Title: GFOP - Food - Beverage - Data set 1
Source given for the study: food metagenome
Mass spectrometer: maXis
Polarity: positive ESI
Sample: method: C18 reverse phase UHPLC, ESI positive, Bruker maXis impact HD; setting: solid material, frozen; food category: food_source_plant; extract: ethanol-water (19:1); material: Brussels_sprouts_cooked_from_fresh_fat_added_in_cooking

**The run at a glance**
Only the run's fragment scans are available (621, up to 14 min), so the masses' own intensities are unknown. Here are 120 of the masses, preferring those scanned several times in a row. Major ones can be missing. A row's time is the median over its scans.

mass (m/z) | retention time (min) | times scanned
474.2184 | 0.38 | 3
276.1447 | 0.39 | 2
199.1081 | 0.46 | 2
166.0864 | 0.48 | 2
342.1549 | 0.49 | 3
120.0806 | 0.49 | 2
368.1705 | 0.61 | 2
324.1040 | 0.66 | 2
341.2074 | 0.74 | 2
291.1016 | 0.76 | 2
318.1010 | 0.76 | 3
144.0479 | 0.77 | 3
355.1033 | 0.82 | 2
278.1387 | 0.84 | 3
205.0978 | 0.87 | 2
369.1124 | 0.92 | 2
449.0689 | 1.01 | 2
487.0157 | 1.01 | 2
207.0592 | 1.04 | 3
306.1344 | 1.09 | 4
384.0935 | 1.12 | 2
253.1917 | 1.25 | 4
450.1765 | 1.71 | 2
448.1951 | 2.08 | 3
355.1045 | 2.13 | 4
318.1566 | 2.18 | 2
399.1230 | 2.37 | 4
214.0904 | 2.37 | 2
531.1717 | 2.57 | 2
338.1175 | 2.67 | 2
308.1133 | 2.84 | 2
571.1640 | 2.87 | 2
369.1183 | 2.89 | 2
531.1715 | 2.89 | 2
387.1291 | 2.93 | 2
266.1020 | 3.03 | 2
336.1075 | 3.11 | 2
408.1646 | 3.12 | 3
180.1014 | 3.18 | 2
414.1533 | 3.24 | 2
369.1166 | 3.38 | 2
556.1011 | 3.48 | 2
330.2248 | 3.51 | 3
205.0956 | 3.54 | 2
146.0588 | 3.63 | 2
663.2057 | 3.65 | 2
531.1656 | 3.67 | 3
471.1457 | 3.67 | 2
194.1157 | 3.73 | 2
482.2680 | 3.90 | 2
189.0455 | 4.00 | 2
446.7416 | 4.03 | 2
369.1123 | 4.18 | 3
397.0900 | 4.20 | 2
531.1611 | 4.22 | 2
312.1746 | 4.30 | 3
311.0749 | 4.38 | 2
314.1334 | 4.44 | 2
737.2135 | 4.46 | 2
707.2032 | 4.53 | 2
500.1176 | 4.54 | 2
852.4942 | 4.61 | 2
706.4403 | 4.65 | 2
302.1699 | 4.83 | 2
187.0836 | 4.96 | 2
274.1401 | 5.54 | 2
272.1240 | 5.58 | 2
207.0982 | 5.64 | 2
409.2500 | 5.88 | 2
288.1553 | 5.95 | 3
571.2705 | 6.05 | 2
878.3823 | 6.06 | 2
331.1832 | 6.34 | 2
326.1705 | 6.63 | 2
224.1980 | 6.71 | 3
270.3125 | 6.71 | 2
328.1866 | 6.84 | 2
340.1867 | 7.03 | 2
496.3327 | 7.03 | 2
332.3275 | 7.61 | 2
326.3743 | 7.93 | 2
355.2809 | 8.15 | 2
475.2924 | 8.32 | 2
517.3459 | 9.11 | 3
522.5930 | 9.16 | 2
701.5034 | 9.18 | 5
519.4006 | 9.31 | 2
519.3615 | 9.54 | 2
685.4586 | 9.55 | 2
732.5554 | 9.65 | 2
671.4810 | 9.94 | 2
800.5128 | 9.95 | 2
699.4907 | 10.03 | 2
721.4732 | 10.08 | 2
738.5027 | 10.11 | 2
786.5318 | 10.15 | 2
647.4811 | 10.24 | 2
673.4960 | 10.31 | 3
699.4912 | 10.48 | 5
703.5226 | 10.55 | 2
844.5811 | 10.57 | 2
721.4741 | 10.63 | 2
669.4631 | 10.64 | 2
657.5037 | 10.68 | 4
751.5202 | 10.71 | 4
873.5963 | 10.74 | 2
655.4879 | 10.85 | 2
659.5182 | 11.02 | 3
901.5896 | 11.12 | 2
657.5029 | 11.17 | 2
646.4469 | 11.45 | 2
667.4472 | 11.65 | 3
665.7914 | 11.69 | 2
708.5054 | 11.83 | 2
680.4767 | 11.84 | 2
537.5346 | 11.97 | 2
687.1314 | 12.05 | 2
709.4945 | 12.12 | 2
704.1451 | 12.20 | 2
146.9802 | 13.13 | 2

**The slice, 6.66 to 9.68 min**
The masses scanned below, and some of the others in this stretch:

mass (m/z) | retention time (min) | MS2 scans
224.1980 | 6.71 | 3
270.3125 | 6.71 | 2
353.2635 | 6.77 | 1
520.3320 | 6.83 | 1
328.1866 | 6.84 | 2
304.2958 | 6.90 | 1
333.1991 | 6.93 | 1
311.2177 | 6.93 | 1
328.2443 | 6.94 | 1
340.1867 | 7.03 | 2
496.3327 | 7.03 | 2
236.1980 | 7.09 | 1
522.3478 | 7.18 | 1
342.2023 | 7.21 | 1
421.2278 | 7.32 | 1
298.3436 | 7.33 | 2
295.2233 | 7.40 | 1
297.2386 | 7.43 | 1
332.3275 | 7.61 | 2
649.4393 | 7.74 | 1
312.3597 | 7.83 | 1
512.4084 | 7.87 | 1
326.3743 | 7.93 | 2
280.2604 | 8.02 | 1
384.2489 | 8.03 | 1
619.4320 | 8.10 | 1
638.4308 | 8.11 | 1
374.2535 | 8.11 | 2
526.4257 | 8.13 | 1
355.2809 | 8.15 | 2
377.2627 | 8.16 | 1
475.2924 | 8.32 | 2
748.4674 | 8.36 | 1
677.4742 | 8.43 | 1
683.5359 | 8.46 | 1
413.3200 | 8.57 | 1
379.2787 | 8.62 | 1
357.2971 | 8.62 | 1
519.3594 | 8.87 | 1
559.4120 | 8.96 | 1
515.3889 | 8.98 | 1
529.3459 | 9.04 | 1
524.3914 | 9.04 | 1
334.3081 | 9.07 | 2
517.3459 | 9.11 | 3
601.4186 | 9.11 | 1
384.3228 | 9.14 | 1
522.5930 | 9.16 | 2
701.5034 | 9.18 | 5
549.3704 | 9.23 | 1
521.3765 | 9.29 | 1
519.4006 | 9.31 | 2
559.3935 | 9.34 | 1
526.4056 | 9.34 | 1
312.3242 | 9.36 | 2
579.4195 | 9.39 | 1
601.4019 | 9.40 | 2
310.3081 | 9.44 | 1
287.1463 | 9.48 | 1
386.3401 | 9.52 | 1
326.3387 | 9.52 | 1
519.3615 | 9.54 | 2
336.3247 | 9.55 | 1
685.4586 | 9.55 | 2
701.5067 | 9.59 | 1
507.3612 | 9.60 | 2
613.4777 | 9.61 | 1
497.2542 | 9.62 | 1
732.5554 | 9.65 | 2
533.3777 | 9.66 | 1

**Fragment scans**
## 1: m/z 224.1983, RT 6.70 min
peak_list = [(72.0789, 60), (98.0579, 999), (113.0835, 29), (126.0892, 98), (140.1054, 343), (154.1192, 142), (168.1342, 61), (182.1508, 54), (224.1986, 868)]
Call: A weak lead: FA 10:1 amide of pyrrolidine, C14H25NO, [M+H]+. (p = 0.65).
Peak formulas, by exact mass:
224.1986 C14H26NO+ precursor
140.1054 C8H14NO+ (C6H12 lost)
126.0892 C7H12NO+ (C7H14 lost)
98.0579 C5H8NO+
72.0789 C4H10N+

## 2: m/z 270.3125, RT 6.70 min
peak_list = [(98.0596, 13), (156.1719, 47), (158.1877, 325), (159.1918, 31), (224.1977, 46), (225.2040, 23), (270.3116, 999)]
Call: Tentative composition C18H40N+. A better scan would help confirm this.

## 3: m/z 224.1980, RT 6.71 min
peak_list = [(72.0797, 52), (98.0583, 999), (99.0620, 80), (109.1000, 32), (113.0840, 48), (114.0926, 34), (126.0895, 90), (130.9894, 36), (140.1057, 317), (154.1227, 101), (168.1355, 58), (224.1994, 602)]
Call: A weak lead: FA 10:2 amide of isobutylamine, C14H25NO, [M+H]+. A better scan would help confirm this. (p = 0.58).
Peak formulas, by exact mass:
224.1994 C14H26NO+ precursor
154.1227 C9H16NO+ (C5H10 lost)
140.1057 C8H14NO+ (C6H12 lost)
126.0895 C7H12NO+ (C7H14 lost)
98.0583 C5H8NO+
72.0797 C4H10N+

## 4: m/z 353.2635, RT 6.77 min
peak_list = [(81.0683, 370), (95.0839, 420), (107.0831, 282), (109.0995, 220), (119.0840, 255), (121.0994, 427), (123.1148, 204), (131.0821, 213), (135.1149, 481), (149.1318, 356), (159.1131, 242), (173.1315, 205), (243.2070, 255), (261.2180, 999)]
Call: C21H37O4+; most likely C21H36O4 as [M+H]+. No structure assigned. A better scan would help confirm this. (p = 0.85).
Peak formulas, by exact mass:
261.2180 C18H29O+ (C3H8O3 lost)
173.1315 C13H17+
149.1318 C11H17+
135.1149 C10H15+
123.1148 C9H15+
121.0994 C9H13+
119.0840 C9H11+
109.0995 C8H13+
95.0839 C7H11+
81.0683 C6H9+

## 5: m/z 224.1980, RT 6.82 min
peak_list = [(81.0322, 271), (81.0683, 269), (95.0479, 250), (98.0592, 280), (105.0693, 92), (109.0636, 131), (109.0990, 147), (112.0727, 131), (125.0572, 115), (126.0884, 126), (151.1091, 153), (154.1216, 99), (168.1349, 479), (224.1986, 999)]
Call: Probably FA 10:2 amide of isobutylamine, C14H25NO, as [M+H]+. (p = 0.75).
Peak formulas, by exact mass:
224.1986 C14H26NO+ precursor
154.1216 C9H16NO+ (C5H10 lost)
109.0636 C7H9O+
105.0693 C8H9+
98.0592 C5H8NO+
95.0479 C6H7O+
81.0683 C6H9+
81.0322 C5H5O+

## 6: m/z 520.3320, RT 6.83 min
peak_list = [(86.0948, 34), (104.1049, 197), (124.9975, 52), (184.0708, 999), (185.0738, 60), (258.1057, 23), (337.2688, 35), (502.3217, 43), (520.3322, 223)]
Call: A weak lead: LPC 18:2, C26H50NO7P, [M+H]+. (p = 0.50).
Peak formulas, by exact mass:
184.0708 C5H15NO4P+
104.1049 C5H14NO+

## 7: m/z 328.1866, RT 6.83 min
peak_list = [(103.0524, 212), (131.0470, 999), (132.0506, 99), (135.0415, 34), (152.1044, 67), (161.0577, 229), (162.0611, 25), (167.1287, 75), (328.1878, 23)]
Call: The ion is C20H26NO3+. (p = 0.98). Likely class: Benzodioxoles. A better scan would help confirm this.
Peak formulas, by exact mass:
328.1878 C20H26NO3+ precursor
161.0577 C10H9O2+
131.0470 C9H7O+
103.0524 C8H7+

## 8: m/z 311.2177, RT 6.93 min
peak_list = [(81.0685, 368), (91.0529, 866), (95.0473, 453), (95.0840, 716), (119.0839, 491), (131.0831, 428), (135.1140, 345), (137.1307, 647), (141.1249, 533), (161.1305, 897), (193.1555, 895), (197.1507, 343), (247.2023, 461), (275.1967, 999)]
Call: Tentative composition C18H31O4+. This ion alone may not settle the call. (p = 0.64).
Peak formulas, by exact mass:
275.1967 C18H27O2+ (2 H2O lost)
247.2023 C17H27O+ (CH2O2 + H2O lost)
161.1305 C12H17+
137.1307 C10H17+
119.0839 C9H11+
95.0840 C7H11+
95.0473 C6H7O+
91.0529 C7H7+
81.0685 C6H9+

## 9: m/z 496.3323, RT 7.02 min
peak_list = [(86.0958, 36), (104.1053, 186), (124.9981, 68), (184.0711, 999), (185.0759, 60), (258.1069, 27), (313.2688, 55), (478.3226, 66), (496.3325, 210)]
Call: The ion is C24H51NO7P+. (p = 0.99). Likely class: Glycerophospholipids.
Peak formulas, by exact mass:
478.3226 C24H49NO6P+ (H2O lost)
184.0711 C5H15NO4P+
124.9981 C2H6O4P+
104.1053 C5H14NO+

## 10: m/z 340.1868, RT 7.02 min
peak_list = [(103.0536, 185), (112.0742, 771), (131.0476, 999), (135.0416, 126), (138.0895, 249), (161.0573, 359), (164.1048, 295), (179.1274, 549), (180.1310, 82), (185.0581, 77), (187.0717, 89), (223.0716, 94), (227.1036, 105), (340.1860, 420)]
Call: The ion is C21H26NO3+. (p = 0.94). Likely class: Benzodioxoles. A better scan would help confirm this.
Peak formulas, by exact mass:
340.1860 C21H26NO3+ precursor
227.1036 C15H15O2+
185.0581 C12H9O2+
164.1048 C10H14NO+
138.0895 C8H12NO+
131.0476 C9H7O+
112.0742 C6H10NO+
103.0536 C8H7+

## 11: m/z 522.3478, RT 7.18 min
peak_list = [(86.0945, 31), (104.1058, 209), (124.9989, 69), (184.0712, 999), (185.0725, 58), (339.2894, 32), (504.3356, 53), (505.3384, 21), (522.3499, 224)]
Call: The ion is C26H53NO7P+. (p = 1.00). Likely class: Glycerophospholipids.
Peak formulas, by exact mass:
522.3499 C26H53NO7P+ precursor
184.0712 C5H15NO4P+
124.9989 C2H6O4P+
104.1058 C5H14NO+

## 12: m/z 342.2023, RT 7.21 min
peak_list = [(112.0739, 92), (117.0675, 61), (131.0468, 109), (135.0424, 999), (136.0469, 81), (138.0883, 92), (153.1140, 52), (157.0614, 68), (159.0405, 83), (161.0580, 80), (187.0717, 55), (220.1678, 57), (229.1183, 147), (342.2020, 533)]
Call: The ion is C21H28NO3+. (p = 1.00). Likely class: Benzodioxoles.
Peak formulas, by exact mass:
342.2020 C21H28NO3+ precursor
220.1678 C14H22NO+
161.0580 C10H9O2+
135.0424 C8H7O2+
112.0739 C6H10NO+

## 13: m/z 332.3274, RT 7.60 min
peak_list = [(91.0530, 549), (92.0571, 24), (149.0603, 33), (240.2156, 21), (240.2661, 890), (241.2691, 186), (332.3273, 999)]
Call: Tentative composition C23H42N+. A better scan would help confirm this. (p = 0.76).
Possible structures for C23H42N [M]+ (probability):
dodecyl-[(4-ethylphenyl)methyl]-dimethylazanium, CCCCCCCCCCCC[N+](C)(C)Cc1ccc(CC)cc1 (42%)
not listed (58%)
Peak formulas, by exact mass:
332.3273 C23H42N+ precursor
240.2661 C16H34N+ (C7H8 lost)
91.0530 C7H7+

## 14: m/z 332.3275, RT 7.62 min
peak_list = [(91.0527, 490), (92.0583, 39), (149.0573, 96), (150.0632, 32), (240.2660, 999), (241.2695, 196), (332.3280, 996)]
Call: Tentative composition C23H42N+. A better scan would help confirm this. (p = 0.74).
Possible structures for C23H42N [M]+ (probability):
dodecyl-[(4-ethylphenyl)methyl]-dimethylazanium, CCCCCCCCCCCC[N+](C)(C)Cc1ccc(CC)cc1 (37%)
not listed (63%)
Peak formulas, by exact mass:
332.3280 C23H42N+ precursor
240.2660 C16H34N+ (C7H8 lost)
91.0527 C7H7+

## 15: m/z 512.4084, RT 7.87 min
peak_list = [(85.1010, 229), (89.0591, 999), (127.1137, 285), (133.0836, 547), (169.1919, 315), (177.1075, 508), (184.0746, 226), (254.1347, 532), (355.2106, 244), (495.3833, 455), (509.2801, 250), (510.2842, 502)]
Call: Tentative composition C26H58NO8+. A better scan would help confirm this.

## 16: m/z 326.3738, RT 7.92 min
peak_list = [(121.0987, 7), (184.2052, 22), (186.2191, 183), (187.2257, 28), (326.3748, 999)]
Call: [M]+ of C22H48N; probably Didecyl-dimethylammonium, CCCCCCCCCC[N+](C)(C)CCCCCCCCCC or a near isomer. (p = 0.78). Likely class: Organonitrogen compounds. A better scan would help confirm this.
Peak formulas, by exact mass:
326.3748 C22H48N+ precursor
186.2191 C12H28N+
184.2052 C12H26N+

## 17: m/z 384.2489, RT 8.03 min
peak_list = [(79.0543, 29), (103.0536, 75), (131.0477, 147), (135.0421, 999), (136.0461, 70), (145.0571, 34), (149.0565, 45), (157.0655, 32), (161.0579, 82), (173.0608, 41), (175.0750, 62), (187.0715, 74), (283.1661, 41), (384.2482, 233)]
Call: The ion is C24H34NO3+. (p = 0.94). Likely class: Benzodioxoles. A better scan would help confirm this.
Peak formulas, by exact mass:
384.2482 C24H34NO3+ precursor
283.1661 C19H23O2+
175.0750 C11H11O2+
173.0608 C11H9O2+
161.0579 C10H9O2+
135.0421 C8H7O2+
131.0477 C9H7O+
103.0536 C8H7+

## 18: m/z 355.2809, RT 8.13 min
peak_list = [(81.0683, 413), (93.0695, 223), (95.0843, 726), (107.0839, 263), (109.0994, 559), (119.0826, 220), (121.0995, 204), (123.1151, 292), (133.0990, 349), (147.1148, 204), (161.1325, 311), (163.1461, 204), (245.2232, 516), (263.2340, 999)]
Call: C21H39O4+; most likely C21H38O4 as [M+H]+. No structure assigned. (p = 0.94).
Peak formulas, by exact mass:
263.2340 C18H31O+ (C3H8O3 lost)
245.2232 C18H29+
163.1461 C12H19+
161.1325 C12H17+
147.1148 C11H15+
133.0990 C10H13+
123.1151 C9H15+
121.0995 C9H13+
109.0994 C8H13+
107.0839 C8H11+
95.0843 C7H11+
93.0695 C7H9+
81.0683 C6H9+

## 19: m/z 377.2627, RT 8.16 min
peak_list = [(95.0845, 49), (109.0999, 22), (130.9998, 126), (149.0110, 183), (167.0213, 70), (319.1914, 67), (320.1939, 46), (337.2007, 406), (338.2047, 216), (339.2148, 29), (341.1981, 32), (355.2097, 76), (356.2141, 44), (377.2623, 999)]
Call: Appears at about the same time as scan 18, and the two masses fit one molecule, C21H38O4, as [M+H]+ there and [M+Na]+ here. So this ion is probably C21H38NaO4+.

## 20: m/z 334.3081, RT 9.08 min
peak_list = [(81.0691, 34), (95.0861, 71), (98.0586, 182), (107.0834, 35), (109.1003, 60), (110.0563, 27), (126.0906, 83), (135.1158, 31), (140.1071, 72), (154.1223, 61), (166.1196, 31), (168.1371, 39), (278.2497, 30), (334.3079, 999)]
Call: The ion is C22H40NO+. (p = 1.00).
Peak formulas, by exact mass:
334.3079 C22H40NO+ precursor
278.2497 C18H32NO+ (C4H8 lost)
168.1371 C10H18NO+
154.1223 C9H16NO+
140.1071 C8H14NO+
135.1158 C10H15+
126.0906 C7H12NO+
109.1003 C8H13+
107.0834 C8H11+
98.0586 C5H8NO+
95.0861 C7H11+
81.0691 C6H9+

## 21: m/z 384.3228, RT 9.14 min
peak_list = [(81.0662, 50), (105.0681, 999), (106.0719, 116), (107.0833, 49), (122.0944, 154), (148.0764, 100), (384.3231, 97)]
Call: C26H42NO+; most likely C26H41NO as [M+H]+. No structure assigned. (p = 0.72). Likely class: Fatty Acyls.
Peak formulas, by exact mass:
384.3231 C26H42NO+ precursor
148.0764 C9H10NO+
122.0944 C8H12N+
105.0681 C8H9+

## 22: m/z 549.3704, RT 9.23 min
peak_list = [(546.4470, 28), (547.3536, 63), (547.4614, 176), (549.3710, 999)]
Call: Tentative composition C30H54NaO7+. A better scan would help confirm this.

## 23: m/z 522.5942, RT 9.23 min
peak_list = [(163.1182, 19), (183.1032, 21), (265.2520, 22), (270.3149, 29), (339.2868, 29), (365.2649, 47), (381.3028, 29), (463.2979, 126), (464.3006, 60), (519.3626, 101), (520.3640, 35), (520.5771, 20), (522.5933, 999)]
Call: Tentative composition C36H76N+. A better scan would help confirm this.

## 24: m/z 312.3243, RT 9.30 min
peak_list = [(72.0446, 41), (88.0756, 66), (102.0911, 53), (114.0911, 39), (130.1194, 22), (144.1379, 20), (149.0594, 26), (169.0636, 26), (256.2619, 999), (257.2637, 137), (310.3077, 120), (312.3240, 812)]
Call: [M+H]+ of C20H41NO; a weak lead is N-ethyloctadecanamide, CCCCCCCCCCCCCCCCCC(=O)NCC or something close to it. (p = 0.52).
Peak formulas, by exact mass:
312.3240 C20H42NO+ precursor
256.2619 C16H34NO+ (C4H8 lost)
102.0911 C5H12NO+
88.0756 C4H10NO+
72.0446 C3H6NO+

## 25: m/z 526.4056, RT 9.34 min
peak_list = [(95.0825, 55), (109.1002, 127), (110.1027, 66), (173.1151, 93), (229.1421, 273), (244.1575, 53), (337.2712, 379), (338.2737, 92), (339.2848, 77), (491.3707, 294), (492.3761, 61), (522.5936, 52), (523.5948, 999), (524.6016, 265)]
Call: Tentative composition C30H56NO6+. This ion alone may not settle the call. Much of the strong signal is not assigned to this ion.

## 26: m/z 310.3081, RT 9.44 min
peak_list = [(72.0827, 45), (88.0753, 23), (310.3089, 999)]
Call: Tentative composition C20H40NO+. A better scan would help confirm this.

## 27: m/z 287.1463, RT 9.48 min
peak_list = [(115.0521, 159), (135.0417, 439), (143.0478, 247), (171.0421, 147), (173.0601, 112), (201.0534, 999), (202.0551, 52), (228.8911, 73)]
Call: Tentative composition C17H20NO3+. What was isolated is the M+1 isotope of that ion. (p = 0.65)

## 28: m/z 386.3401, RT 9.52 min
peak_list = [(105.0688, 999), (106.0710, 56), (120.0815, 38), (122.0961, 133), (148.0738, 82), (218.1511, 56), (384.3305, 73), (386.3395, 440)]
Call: A weak lead: FA 18:1 amide of phenethylamine, C26H43NO, [M+H]+. (p = 0.65).
Peak formulas, by exact mass:
386.3395 C26H44NO+ precursor
218.1511 C14H20NO+
148.0738 C9H10NO+
122.0961 C8H12N+
105.0688 C8H9+

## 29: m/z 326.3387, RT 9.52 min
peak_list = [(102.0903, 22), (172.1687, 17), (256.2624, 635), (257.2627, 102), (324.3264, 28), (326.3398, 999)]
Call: C21H44NO+; most likely C21H43NO as [M+H]+. No structure assigned. (p = 0.99).
Possible structures for C21H43NO [M+H]+ (probability):
amylamine-C16:0, CCCCCCCCCCCCCCCC(=O)NCCCCC (16%)
N-(3-methylbutyl)hexadecanamide, CCCCCCCCCCCCCCCC(=O)NCCC(C)C (10%)
CCCCCCCCCCCCCCCC(=O)NCC(C)CC (in silico) (6%)
not listed (68%)
Peak formulas, by exact mass:
326.3398 C21H44NO+ precursor
256.2624 C16H34NO+ (C5H10 lost)

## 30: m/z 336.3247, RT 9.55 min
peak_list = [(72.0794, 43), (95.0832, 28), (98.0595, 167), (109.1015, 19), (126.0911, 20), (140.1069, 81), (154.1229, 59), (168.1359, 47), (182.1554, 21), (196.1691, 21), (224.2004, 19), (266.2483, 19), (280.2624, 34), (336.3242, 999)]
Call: A weak lead: FA 18:1 amide of pyrrolidine, C22H41NO, [M+H]+. (p = 0.55).
Peak formulas, by exact mass:
336.3242 C22H42NO+ precursor
280.2624 C18H34NO+ (C4H8 lost)
266.2483 C17H32NO+ (C5H10 lost)
224.2004 C14H26NO+
196.1691 C12H22NO+
182.1554 C11H20NO+
168.1359 C10H18NO+
154.1229 C9H16NO+
140.1069 C8H14NO+
126.0911 C7H12NO+
109.1015 C8H13+
98.0595 C5H8NO+
72.0794 C4H10N+

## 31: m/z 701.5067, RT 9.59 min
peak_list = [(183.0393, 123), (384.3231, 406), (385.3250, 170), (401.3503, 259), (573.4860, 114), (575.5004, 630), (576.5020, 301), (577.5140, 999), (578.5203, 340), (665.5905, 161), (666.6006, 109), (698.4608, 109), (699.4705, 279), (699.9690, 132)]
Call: [M+H]+ of C39H73O8P; probably 1-palmitoyl-2-linoleoyl-glycero-3-phosphoethanol, CCCCCC=CCC=CCCCCCCCC(=O)OC(COC(=O)CCCCCCCCCCCCCCC)COP(=O)(O)OCC or a near isomer. (p = 0.76).
Possible structures for C39H73O8P [M+H]+ (probability):
1-palmitoyl-2-linoleoyl-glycero-3-phosphoethanol, CCCCCC=CCC=CCCCCCCCC(=O)OC(COC(=O)CCCCCCCCCCCCCCC)COP(=O)(O)OCC (15%)
CCCCCC=CCC=CCCCCCCCC(=O)OCC(COP(=O)(O)OCC)OC(=O)CCCCCCCCCCCCCCC (12%)
CCCCCC=CCC=CCCCCCCCCCCCC(=O)OC(COC(=O)CCCCCCCCCCC)COP(=O)(O)OCC (6%)
CCCC=CCC=CCCCCCCCC(=O)OC(COC(=O)CCCCCCCCCCCCCCCCC)COP(=O)(O)OCC (6%)
CCCCCCC=CCC=CCCCCCCCC(=O)OC(COC(=O)CCCCCCCCCCCCCC)COP(=O)(O)OCC (6%)
not listed (55%)
Peak formulas, by exact mass:
573.4860 C37H65O4+
183.0393 C5H12O5P+

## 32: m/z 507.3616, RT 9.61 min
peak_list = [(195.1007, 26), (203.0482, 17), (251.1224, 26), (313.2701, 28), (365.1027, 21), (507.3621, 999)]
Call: Tentative composition C28H52NaO6+.
Peak formulas, by exact mass:
507.3621 C28H52NaO6+ precursor
313.2701 C19H37O3+
251.1224 C12H20NaO4+

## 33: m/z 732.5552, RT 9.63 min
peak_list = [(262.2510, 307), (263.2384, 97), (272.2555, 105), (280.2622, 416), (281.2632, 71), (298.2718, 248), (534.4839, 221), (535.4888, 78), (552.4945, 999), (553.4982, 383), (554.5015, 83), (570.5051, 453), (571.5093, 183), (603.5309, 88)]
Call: C40H78NO10+; most likely C40H77NO10 as [M+H]+. No structure assigned. (p = 0.89). Likely class: Sphingolipids. A better scan would help confirm this.
Peak formulas, by exact mass:
603.5309 C39H71O4+
570.5051 C34H68NO5+
552.4945 C34H66NO4+
534.4839 C34H64NO3+
298.2718 C18H36NO2+
280.2622 C18H34NO+
272.2555 C16H34NO2+
263.2384 C18H31O+
262.2510 C18H32N+

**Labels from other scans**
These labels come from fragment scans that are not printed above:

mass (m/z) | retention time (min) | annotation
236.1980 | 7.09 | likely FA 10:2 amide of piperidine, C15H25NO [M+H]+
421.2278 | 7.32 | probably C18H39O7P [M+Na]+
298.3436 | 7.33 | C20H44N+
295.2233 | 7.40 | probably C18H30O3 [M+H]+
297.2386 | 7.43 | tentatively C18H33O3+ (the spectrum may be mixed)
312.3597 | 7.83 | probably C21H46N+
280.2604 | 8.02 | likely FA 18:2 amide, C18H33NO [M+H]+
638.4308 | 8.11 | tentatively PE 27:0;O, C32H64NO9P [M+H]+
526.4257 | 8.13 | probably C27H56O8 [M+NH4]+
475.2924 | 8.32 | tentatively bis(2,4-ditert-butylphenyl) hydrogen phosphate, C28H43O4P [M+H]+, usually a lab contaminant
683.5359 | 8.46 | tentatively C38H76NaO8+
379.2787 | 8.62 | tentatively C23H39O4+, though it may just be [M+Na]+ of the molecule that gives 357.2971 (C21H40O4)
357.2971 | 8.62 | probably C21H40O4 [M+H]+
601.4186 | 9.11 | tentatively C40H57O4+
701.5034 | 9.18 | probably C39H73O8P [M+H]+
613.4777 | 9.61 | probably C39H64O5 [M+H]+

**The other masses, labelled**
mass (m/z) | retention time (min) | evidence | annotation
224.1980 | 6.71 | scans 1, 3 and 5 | likely FA 10:2 amide of isobutylamine, C14H25NO [M+H]+
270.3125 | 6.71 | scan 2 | tentatively C18H40N+
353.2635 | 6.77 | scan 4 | probably C21H36O4 [M+H]+
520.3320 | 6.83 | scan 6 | tentatively LPC 18:2, C26H50NO7P [M+H]+
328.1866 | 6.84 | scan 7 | probably C20H26NO3+
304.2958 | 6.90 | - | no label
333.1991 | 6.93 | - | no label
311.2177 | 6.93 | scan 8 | tentatively C18H31O4+
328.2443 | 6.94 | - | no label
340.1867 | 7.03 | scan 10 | probably C21H26NO3+
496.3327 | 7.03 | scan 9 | C24H51NO7P+
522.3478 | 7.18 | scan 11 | C26H53NO7P+
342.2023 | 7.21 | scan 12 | C21H28NO3+
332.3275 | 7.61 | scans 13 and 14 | tentatively C23H42N+
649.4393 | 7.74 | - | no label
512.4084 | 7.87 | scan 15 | tentatively C26H58NO8+
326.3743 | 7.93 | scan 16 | likely Didecyl-dimethylammonium or an isomer, C22H48N [M]+, usually a lab contaminant
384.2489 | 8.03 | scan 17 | probably C24H34NO3+
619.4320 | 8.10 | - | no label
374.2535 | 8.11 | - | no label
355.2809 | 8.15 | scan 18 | probably C21H38O4 [M+H]+
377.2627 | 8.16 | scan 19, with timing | probably [M+Na]+ of the molecule that gives 355.2809 (C21H38O4)
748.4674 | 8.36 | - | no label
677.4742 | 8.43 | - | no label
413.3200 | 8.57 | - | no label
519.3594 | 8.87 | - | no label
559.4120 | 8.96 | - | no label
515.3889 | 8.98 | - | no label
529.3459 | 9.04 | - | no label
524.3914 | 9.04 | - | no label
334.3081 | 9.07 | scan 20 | C22H40NO+
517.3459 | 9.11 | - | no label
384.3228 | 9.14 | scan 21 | probably C26H41NO [M+H]+
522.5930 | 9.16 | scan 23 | tentatively C36H76N+
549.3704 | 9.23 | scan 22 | tentatively C30H54NaO7+
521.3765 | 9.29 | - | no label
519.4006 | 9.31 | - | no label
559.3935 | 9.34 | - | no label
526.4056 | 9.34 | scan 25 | tentatively C30H56NO6+ (the spectrum may be mixed)
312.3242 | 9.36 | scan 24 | tentatively N-ethyloctadecanamide or an isomer, C20H41NO [M+H]+, usually a lab contaminant
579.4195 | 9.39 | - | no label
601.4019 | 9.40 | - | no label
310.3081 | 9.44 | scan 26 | tentatively C20H40NO+
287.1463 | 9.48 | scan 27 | perhaps an isotope peak of C17H20NO3+
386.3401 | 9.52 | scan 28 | tentatively FA 18:1 amide of phenethylamine, C26H43NO [M+H]+
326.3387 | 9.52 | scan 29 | probably C21H43NO [M+H]+
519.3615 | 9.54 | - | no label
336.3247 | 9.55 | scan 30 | tentatively FA 18:1 amide of pyrrolidine, C22H41NO [M+H]+, usually a lab contaminant
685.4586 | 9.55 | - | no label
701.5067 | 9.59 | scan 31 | likely 1-palmitoyl-2-linoleoyl-glycero-3-phosphoethanol or an isomer, C39H73O8P [M+H]+
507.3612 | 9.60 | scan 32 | tentatively C28H52NaO6+
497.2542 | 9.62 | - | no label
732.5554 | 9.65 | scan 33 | probably C40H77NO10 [M+H]+
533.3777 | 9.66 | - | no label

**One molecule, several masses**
- At 8.15 min, 2 masses probably come from one molecule, C21H38O4: 355.2809 [M+H]+ and 377.2627 [M+Na]+.